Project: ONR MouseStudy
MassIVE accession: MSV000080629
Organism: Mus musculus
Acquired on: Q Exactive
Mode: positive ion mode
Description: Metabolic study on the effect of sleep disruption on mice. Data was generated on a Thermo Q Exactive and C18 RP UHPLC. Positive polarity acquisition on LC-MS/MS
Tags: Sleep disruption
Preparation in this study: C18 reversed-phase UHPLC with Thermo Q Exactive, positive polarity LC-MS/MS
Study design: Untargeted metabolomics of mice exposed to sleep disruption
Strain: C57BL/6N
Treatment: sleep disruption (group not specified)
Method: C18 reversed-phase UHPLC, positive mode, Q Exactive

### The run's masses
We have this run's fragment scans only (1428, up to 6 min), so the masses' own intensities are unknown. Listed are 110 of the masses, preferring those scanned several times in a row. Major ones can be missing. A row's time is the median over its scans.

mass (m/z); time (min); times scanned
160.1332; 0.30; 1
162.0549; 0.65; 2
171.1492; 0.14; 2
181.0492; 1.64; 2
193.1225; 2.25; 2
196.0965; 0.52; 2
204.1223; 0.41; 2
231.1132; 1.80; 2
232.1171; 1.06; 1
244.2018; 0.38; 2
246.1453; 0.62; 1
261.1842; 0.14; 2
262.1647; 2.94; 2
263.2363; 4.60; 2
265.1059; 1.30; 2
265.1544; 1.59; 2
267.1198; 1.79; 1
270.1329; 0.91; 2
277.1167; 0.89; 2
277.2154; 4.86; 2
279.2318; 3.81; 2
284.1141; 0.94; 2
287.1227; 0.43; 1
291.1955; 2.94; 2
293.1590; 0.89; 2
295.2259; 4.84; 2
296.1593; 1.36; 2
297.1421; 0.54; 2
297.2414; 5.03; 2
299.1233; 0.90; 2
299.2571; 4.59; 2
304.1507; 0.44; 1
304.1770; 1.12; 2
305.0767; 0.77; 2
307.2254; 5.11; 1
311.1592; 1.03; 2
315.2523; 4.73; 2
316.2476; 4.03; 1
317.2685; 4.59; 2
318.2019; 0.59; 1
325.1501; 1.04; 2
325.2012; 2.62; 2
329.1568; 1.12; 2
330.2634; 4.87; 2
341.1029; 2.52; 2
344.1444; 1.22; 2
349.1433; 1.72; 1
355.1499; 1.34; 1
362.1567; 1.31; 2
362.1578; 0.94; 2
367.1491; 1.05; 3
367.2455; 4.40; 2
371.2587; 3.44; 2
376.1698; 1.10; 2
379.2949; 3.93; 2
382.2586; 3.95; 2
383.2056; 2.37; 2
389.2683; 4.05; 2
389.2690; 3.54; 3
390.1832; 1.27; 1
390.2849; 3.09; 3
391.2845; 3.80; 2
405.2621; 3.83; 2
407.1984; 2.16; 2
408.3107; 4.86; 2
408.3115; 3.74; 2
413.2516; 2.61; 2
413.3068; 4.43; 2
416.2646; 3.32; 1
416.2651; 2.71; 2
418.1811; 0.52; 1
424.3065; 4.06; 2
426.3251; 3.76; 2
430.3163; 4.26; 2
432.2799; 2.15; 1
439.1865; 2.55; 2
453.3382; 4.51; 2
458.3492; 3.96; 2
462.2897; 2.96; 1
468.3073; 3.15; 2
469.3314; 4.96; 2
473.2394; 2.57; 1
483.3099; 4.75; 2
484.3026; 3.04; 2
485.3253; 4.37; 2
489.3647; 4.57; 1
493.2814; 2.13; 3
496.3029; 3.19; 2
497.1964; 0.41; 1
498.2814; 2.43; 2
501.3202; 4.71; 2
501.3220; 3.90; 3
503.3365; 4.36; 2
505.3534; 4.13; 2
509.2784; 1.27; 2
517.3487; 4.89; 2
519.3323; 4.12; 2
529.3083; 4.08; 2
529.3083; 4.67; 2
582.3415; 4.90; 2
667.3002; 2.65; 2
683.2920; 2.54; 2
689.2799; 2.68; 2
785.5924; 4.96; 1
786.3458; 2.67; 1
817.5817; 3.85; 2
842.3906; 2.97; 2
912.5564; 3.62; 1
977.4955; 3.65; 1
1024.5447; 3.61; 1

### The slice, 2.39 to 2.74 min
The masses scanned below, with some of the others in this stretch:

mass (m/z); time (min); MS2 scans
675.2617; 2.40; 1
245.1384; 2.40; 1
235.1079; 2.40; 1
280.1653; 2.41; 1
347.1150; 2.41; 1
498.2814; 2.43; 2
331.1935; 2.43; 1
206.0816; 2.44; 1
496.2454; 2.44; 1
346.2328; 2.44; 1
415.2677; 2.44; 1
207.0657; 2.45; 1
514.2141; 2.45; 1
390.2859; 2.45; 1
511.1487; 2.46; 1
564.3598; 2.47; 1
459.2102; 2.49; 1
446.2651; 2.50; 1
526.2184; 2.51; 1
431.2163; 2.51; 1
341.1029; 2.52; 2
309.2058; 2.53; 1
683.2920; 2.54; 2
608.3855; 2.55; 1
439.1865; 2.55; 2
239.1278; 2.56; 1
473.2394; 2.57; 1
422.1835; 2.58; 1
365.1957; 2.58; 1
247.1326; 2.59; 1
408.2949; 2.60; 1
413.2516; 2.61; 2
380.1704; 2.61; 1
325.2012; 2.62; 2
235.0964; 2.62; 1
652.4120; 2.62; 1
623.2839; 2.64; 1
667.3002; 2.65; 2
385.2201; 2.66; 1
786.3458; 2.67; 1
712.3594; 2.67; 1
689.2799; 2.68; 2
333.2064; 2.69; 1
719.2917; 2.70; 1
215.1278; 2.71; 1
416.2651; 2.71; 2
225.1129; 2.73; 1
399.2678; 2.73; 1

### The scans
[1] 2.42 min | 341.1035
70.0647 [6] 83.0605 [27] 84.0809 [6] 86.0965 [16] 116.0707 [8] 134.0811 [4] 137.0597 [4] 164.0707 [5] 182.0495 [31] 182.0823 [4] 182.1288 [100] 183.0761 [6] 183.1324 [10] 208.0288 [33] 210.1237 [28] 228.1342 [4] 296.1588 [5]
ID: By mass alone: 116.0707 C5H10NO2+, 86.0965 C5H12N+, 84.0809 C5H10N+, 83.0605 C4H7N2+, 70.0647 C4H8N+.

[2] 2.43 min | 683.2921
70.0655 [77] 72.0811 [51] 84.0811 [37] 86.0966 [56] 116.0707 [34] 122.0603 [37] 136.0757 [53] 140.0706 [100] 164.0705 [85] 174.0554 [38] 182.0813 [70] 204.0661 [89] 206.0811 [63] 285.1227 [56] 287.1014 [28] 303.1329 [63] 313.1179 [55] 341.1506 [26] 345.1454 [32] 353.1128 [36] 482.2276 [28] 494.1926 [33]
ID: By mass alone: 116.0707 C5H10NO2+, 86.0966 C5H12N+, 84.0811 C5H10N+, 72.0811 C4H10N+, 70.0655 C4H8N+.

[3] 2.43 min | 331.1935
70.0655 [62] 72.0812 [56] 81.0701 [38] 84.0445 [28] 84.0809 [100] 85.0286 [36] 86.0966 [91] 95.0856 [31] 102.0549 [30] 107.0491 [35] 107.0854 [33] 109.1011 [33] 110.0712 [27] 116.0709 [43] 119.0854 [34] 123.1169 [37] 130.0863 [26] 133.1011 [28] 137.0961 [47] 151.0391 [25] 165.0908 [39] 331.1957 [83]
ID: By mass alone: 123.1169 C9H15+, 119.0854 C9H11+, 116.0709 C5H10NO2+, 109.1011 C8H13+, 107.0854 C8H11+, 102.0549 C4H8NO2+, 95.0856 C7H11+, 86.0966 C5H12N+, 85.0286 C4H5O2+, 84.0809 C5H10N+, 84.0445 C4H6NO+, 81.0701 C6H9+, 72.0812 C4H10N+, 70.0655 C4H8N+.

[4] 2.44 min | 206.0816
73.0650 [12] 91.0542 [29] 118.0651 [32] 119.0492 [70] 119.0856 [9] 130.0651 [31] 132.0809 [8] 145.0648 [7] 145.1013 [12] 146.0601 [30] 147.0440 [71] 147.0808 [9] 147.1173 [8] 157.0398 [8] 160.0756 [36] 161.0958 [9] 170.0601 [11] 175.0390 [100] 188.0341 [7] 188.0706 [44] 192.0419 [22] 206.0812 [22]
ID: Ion formula C11H12NO3+; adduct and structure open.
Peaks: 91.0542 C7H7+; 118.0651 C8H8N+ (C3H4O3 lost); 119.0492 C8H7O+ (C3H5NO2 lost); 119.0856 C9H11+ (C2HNO3 lost); 130.0651 C9H8N+ (C2H4O3 lost); 132.0809 C9H10N+ (C2H2O3 lost); 145.0648 C10H9O+ (CH3NO2 lost); 146.0601 C9H8NO+ (C2H4O2 lost); 147.0440 C9H7O2+ (C2H5NO lost); 147.0808 C10H11O+ (CHNO2 lost); 160.0756 C10H10NO+ (CH2O2 lost); 170.0601 C11H8NO+ (2 H2O lost); 175.0390 C10H7O3+ (CH5N lost); 188.0706 C11H10NO2+ (H2O lost); 206.0812 C11H12NO3+ (precursor)

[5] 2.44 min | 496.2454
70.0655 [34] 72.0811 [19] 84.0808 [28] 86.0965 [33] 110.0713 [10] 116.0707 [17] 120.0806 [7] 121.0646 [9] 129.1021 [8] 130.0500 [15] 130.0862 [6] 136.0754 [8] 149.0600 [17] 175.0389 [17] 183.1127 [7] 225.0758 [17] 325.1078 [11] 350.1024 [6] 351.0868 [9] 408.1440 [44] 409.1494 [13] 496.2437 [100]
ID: Tentative composition C27H34N3O6+.
Structure candidates for C27H33N3O6 [M+H]+, most likely first: COc1c2ccc(c1OC)Oc1cc(ccc1O)C=CC(=O)NCCCNCCCCNC(=O)C=C2 (0.09); COc1cc2cc(OC)c1C=CC(=O)NCCCCNCCCNC(=O)C=Cc1ccc(O)c(c1)O2 (0.05); COc1cc2ccc1Oc1cc(cc(OC)c1O)C=CC(=O)NCCCCNCCCNC(=O)C=C2 (in silico) (0.04); something else (0.82)
Peaks: 70.0655 C4H8N+; 72.0811 C4H10N+; 84.0808 C5H10N+; 86.0965 C5H12N+; 110.0713 C5H8N3+; 116.0707 C5H10NO2+; 120.0806 C8H10N+; 121.0646 C8H9O+; 129.1021 C6H13N2O+; 130.0500 C5H8NO3+; 130.0862 C6H12NO2+; 136.0754 C8H10NO+; 149.0600 C9H9O2+; 175.0389 C10H7O3+; 183.1127 C9H15N2O2+; 225.0758 C11H13O5+; 325.1078 C19H17O5+; 350.1024 C20H16NO5+; 351.0868 C20H15O6+; 408.1440 C23H22NO6+ (C4H12N2 lost); 496.2437 C27H34N3O6+ (precursor)

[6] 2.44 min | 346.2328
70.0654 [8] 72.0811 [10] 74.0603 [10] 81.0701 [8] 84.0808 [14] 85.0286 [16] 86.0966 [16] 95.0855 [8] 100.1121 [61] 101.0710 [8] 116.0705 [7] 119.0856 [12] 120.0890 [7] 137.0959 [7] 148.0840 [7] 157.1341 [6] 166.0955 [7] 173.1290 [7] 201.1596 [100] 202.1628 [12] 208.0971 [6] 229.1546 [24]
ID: Likely formula C16H31N3O5 ([M+H]+, ion C16H32N3O5+). This scan alone may not settle the call.
Peaks: 70.0654 C4H8N+; 72.0811 C4H10N+; 74.0603 C3H8NO+; 81.0701 C6H9+; 84.0808 C5H10N+; 85.0286 C4H5O2+; 86.0966 C5H12N+; 95.0855 C7H11+; 100.1121 C6H14N+; 101.0710 C4H9N2O+; 116.0705 C5H10NO2+; 119.0856 C9H11+; 137.0959 C9H13O+; 157.1341 C8H17N2O+; 173.1290 C8H17N2O2+; 201.1596 C10H21N2O2+; 229.1546 C11H21N2O3+

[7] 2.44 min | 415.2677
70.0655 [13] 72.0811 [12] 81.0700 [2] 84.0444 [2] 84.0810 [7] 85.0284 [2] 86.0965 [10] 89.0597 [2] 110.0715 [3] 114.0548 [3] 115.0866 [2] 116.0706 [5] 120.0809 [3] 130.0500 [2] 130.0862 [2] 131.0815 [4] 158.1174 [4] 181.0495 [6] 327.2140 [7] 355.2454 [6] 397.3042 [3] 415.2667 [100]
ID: Losses from the precursor: C2H4O2 to 355.2454. By mass alone: 130.0500 C5H8NO3+, 120.0809 C8H10N+, 116.0706 C5H10NO2+, 115.0866 C5H11N2O+, 114.0548 C5H8NO2+, 89.0597 C4H9O2+, 86.0965 C5H12N+, 85.0284 C4H5O2+, 84.0810 C5H10N+, 84.0444 C4H6NO+, 81.0700 C6H9+, 72.0811 C4H10N+, 70.0655 C4H8N+.

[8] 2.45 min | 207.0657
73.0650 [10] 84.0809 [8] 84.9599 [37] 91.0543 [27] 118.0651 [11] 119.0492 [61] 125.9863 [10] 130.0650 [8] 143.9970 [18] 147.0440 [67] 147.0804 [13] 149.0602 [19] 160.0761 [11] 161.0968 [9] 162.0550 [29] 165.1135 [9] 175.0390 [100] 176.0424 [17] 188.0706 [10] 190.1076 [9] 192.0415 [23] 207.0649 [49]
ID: Likely Sinapic acid, COc1cc(C=CC(=O)O)cc(OC)c1O (C11H12O5, [M+H-H2O]+). Likely class: Cinnamic acids and derivatives.
Structure candidates for C11H12O5 [M+H-H2O]+, most likely first: Sinapic acid, COc1cc(C=CC(=O)O)cc(OC)c1O (0.80); something else (0.20)
Peaks: 91.0543 C7H7+ benzyl/tropylium; 119.0492 C8H7O+ (C3H4O3 lost); 147.0440 C9H7O2+ coumaroyl acylium; 149.0602 C9H9O2+ (C2H2O2 lost); 175.0390 C10H7O3+ (CH4O lost); 192.0415 C10H8O4+•; 207.0649 C11H11O4+ (precursor)

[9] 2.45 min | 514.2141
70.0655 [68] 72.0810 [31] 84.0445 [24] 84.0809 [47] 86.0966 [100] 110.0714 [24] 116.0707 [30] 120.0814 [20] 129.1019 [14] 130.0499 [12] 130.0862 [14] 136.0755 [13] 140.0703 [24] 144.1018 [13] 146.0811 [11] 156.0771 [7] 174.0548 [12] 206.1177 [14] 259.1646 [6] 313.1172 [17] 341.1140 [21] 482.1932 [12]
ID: By mass alone: 146.0811 C6H12NO3+, 130.0499 C5H8NO3+, 120.0814 C8H10N+, 116.0707 C5H10NO2+, 86.0966 C5H12N+, 84.0809 C5H10N+, 84.0445 C4H6NO+, 72.0810 C4H10N+, 70.0655 C4H8N+.

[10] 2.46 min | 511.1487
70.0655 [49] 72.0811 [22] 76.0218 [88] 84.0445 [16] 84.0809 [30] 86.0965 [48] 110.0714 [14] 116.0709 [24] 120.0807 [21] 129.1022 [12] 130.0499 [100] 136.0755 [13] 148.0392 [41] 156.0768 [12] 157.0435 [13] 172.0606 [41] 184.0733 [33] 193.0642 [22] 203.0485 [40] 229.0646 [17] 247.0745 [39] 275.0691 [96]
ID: By mass alone: 130.0499 C5H8NO3+, 120.0807 C8H10N+, 116.0709 C5H10NO2+, 86.0965 C5H12N+, 84.0809 C5H10N+, 84.0445 C4H6NO+, 72.0811 C4H10N+, 70.0655 C4H8N+.

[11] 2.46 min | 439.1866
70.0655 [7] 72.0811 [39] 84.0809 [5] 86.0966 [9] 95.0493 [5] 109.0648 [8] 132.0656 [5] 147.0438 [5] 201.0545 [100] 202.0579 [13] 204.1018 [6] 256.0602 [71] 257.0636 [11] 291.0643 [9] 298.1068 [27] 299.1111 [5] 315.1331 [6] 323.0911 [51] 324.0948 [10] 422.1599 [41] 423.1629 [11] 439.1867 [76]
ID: Likely formula C24H26N2O6 ([M+H]+, ion C24H27N2O6+).
Peaks: 70.0655 C4H8N+; 72.0811 C4H10N+; 84.0809 C5H10N+; 86.0966 C5H12N+; 95.0493 C6H7O+; 109.0648 C7H9O+; 132.0656 C5H10NO3+; 147.0438 C9H7O2+; 201.0545 C12H9O3+; 204.1018 C12H14NO2+; 256.0602 C14H10NO4+; 291.0643 C18H11O4+; 298.1068 C17H16NO4+; 315.1331 C17H19N2O4+; 323.0911 C19H15O5+; 422.1599 C24H24NO6+ (NH3 lost); 439.1867 C24H27N2O6+ (precursor)

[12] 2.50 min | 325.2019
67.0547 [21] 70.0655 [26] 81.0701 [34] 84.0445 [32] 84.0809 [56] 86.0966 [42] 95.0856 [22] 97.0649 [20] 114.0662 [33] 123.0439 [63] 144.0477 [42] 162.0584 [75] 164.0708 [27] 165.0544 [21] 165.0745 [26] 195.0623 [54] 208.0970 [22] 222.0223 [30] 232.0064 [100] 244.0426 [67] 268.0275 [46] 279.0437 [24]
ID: By mass alone: 95.0856 C7H11+, 86.0966 C5H12N+, 84.0809 C5H10N+, 84.0445 C4H6NO+, 81.0701 C6H9+, 70.0655 C4H8N+, 67.0547 C5H7+.

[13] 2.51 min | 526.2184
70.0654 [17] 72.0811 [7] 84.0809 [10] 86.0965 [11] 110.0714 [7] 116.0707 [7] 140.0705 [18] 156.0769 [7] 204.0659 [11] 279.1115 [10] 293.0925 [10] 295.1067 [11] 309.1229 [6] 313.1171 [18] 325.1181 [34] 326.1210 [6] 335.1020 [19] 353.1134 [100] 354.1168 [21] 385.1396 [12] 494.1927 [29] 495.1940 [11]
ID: Tentative composition C27H32N3O8+.
Peaks: 70.0654 C4H8N+; 72.0811 C4H10N+; 84.0809 C5H10N+; 86.0965 C5H12N+; 110.0714 C5H8N3+; 116.0707 C5H10NO2+; 140.0705 C7H10NO2+; 156.0769 C6H10N3O2+; 204.0659 C11H10NO3+; 279.1115 C17H15N2O2+; 293.0925 C17H13N2O3+; 295.1067 C17H15N2O3+; 309.1229 C18H17N2O3+; 313.1171 C17H17N2O4+; 325.1181 C18H17N2O4+; 335.1020 C19H15N2O4+; 353.1134 C19H17N2O5+; 385.1396 C20H21N2O6+; 494.1927 C26H28N3O7+ (CH4O lost)

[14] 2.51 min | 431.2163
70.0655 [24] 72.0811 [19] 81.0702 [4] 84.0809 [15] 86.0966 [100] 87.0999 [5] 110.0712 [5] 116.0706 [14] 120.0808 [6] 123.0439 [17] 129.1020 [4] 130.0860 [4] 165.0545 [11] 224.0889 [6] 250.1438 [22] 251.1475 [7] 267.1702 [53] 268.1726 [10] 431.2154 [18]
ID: Likely formula C23H30N2O6 ([M+H]+, ion C23H31N2O6+).
Structure candidates for C23H30N2O6 [M+H]+, most likely first: O=C(CCc1ccc(O)c(O)c1)NCCCCCNC(=O)CCc1ccc(O)c(O)c1 (in silico) (0.20); something else (0.80)
Peaks: 70.0655 C4H8N+; 72.0811 C4H10N+; 81.0702 C6H9+; 84.0809 C5H10N+; 86.0966 C5H12N+; 116.0706 C5H10NO2+; 120.0808 C8H10N+; 123.0439 C7H7O2+; 129.1020 C6H13N2O+; 130.0860 C6H12NO2+; 165.0545 C9H9O3+; 250.1438 C14H20NO3+; 267.1702 C14H23N2O3+; 431.2154 C23H31N2O6+ (precursor)

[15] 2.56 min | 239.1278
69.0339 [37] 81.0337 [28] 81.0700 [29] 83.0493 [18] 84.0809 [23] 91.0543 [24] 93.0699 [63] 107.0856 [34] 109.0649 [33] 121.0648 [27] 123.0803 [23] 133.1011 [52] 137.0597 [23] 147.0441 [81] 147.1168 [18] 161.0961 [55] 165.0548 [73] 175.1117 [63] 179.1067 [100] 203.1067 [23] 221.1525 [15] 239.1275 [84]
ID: Best formula C13H18O4 as [M+H]+; not identified further.
Peaks: 69.0339 C4H5O+; 81.0337 C5H5O+; 81.0700 C6H9+; 83.0493 C5H7O+; 91.0543 C7H7+; 93.0699 C7H9+; 107.0856 C8H11+; 109.0649 C7H9O+; 121.0648 C8H9O+; 123.0803 C8H11O+; 137.0597 C8H9O2+; 147.1168 C11H15+ (C2H4O4 lost); 161.0961 C11H13O+ (C2H6O3 lost); 165.0548 C9H9O3+ (C4H10O lost); 175.1117 C12H15O+ (CH2O2 + H2O lost); 179.1067 C11H15O2+ (C2H4O2 lost); 203.1067 C13H15O2+ (2 H2O lost); 239.1275 C13H19O4+ (precursor)

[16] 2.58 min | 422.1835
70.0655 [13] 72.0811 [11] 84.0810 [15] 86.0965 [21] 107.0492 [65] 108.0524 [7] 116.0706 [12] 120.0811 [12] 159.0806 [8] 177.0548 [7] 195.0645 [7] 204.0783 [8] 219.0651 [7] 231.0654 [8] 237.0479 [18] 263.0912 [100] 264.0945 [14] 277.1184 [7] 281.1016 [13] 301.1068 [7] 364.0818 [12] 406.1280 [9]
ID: By mass alone: 120.0811 C8H10N+, 116.0706 C5H10NO2+, 86.0965 C5H12N+, 84.0810 C5H10N+, 72.0811 C4H10N+, 70.0655 C4H8N+.

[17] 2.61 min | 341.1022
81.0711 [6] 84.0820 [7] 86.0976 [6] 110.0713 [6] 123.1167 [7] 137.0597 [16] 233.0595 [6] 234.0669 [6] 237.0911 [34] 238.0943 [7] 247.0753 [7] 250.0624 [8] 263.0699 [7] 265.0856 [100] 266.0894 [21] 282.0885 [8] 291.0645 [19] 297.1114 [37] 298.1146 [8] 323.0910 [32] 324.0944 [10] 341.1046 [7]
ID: Likely formula C19H16O6 ([M+H]+, ion C19H17O6+).
Peaks: 81.0711 C6H9+; 137.0597 C8H9O2+; 233.0595 C16H9O2+; 237.0911 C16H13O2+; 247.0753 C17H11O2+ (C2H6O4 lost); 263.0699 C17H11O3+ (C2H6O3 lost); 265.0856 C17H13O3+ (C2H4O3 lost); 291.0645 C18H11O4+; 297.1114 C18H17O4+ (CO2 lost); 323.0910 C19H15O5+ (H2O lost); 341.1046 C19H17O6+ (precursor)

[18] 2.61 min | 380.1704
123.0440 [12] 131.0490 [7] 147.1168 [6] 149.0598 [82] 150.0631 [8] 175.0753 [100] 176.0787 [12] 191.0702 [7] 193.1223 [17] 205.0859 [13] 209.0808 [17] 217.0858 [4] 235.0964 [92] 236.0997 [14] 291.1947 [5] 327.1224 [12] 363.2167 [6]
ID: Likely formula C19H22O7 ([M+NH4]+, ion C19H26NO7+).
Peaks: 123.0440 C7H7O2+; 131.0490 C9H7O+; 147.1168 C11H15+; 149.0598 C9H9O2+; 175.0753 C11H11O2+; 191.0702 C11H11O3+; 193.1223 C12H17O2+; 205.0859 C12H13O3+; 209.0808 C11H13O4+; 217.0858 C13H13O3+; 235.0964 C13H15O4+; 327.1224 C19H19O5+ (2 H2O + NH3 lost)

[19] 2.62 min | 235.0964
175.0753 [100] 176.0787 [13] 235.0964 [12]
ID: Ion formula C13H15O4+; adduct and structure open.
Peaks: 175.0753 C11H11O2+ (C2H4O2 lost); 235.0964 C13H15O4+ (precursor)

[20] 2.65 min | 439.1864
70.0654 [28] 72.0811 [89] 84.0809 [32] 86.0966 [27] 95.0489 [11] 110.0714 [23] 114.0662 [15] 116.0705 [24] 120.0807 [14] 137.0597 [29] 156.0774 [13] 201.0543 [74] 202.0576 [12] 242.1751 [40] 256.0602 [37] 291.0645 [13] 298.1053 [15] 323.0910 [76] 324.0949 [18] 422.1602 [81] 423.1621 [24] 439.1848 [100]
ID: Likely formula C24H26N2O6 ([M+H]+, ion C24H27N2O6+).
Peaks: 70.0654 C4H8N+; 72.0811 C4H10N+; 84.0809 C5H10N+; 86.0966 C5H12N+; 95.0489 C6H7O+; 116.0705 C5H10NO2+; 120.0807 C8H10N+; 137.0597 C8H9O2+; 201.0543 C12H9O3+; 256.0602 C14H10NO4+; 291.0645 C18H11O4+; 298.1053 C17H16NO4+; 323.0910 C19H15O5+; 422.1602 C24H24NO6+ (NH3 lost); 439.1848 C24H27N2O6+ (precursor)

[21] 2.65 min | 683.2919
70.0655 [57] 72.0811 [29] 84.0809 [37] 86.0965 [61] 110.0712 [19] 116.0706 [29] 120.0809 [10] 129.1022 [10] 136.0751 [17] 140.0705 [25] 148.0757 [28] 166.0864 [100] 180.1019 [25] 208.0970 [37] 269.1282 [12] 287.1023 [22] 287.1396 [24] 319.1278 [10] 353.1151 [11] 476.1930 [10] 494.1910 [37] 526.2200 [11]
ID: Tentative composition C34H43N4O11+. This ion alone may not settle the call.
Peaks: 70.0655 C4H8N+; 72.0811 C4H10N+; 84.0809 C5H10N+; 86.0965 C5H12N+; 110.0712 C5H8N3+; 116.0706 C5H10NO2+; 120.0809 C8H10N+; 129.1022 C6H13N2O+; 136.0751 C8H10NO+; 140.0705 C7H10NO2+; 148.0757 C9H10NO+; 166.0864 C9H12NO2+; 180.1019 C10H14NO2+; 208.0970 C11H14NO3+; 269.1282 C16H17N2O2+; 287.1023 C15H15N2O4+; 287.1396 C16H19N2O3+; 319.1278 C16H19N2O5+; 476.1930 C24H30NO9+; 494.1910 C26H28N3O7+

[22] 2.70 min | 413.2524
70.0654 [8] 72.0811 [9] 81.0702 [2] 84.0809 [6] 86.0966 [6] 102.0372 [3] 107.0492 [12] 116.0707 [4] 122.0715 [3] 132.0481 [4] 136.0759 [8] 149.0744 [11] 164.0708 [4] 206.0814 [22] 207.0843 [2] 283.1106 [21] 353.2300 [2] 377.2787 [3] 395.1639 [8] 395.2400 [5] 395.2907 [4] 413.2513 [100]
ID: Tentative composition C23H33N4O3+. This scan alone may not settle the call.
Peaks: 70.0654 C4H8N+; 72.0811 C4H10N+; 81.0702 C6H9+; 84.0809 C5H10N+; 86.0966 C5H12N+; 107.0492 C7H7O+; 116.0707 C5H10NO2+; 122.0715 C6H8N3+; 136.0759 C8H10NO+; 164.0708 C9H10NO2+; 206.0814 C11H12NO3+; 413.2513 C23H33N4O3+ (precursor)

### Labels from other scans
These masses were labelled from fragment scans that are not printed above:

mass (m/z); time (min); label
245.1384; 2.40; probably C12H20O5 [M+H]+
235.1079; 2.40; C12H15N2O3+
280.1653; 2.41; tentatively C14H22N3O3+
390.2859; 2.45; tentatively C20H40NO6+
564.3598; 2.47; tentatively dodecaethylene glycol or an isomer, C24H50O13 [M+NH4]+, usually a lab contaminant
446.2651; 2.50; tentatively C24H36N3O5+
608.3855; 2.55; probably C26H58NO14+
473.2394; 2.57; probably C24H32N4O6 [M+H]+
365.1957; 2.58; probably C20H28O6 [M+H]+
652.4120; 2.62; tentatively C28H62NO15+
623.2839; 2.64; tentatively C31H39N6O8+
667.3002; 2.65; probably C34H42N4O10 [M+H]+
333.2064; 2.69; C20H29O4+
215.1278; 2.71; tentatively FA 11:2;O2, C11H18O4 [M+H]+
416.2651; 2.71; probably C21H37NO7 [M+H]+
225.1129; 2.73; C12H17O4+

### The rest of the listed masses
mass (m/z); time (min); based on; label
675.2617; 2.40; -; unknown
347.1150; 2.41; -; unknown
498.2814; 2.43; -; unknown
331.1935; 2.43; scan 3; unknown
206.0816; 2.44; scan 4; C11H12NO3+
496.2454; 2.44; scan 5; tentatively C27H34N3O6+
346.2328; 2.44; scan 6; probably C16H31N3O5 [M+H]+
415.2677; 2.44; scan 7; unknown
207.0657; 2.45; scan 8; likely Sinapic acid, C11H12O5 [M+H-H2O]+
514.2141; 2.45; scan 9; unknown
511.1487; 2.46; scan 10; unknown
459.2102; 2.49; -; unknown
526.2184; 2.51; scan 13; tentatively C27H32N3O8+
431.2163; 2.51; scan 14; probably C23H30N2O6 [M+H]+
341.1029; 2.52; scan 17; probably C19H16O6 [M+H]+
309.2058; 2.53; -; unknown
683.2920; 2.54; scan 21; tentatively C34H43N4O11+
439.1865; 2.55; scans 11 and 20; probably C24H26N2O6 [M+H]+
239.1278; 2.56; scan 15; probably C13H18O4 [M+H]+
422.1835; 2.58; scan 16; unknown
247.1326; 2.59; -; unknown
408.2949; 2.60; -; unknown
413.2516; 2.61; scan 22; tentatively C23H33N4O3+
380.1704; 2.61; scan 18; probably C19H22O7 [M+NH4]+
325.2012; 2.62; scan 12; unknown
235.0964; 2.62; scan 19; C13H15O4+
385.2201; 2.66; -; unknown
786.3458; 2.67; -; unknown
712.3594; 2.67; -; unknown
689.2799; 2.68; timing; probably [M+Na]+ of the molecule that gives 667.3002 (C34H42N4O10)
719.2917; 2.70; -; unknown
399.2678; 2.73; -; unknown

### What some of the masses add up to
- At 2.65 min, 2 masses probably come from one molecule, C34H42N4O10: 667.3002 [M+H]+ and 689.2799 [M+Na]+.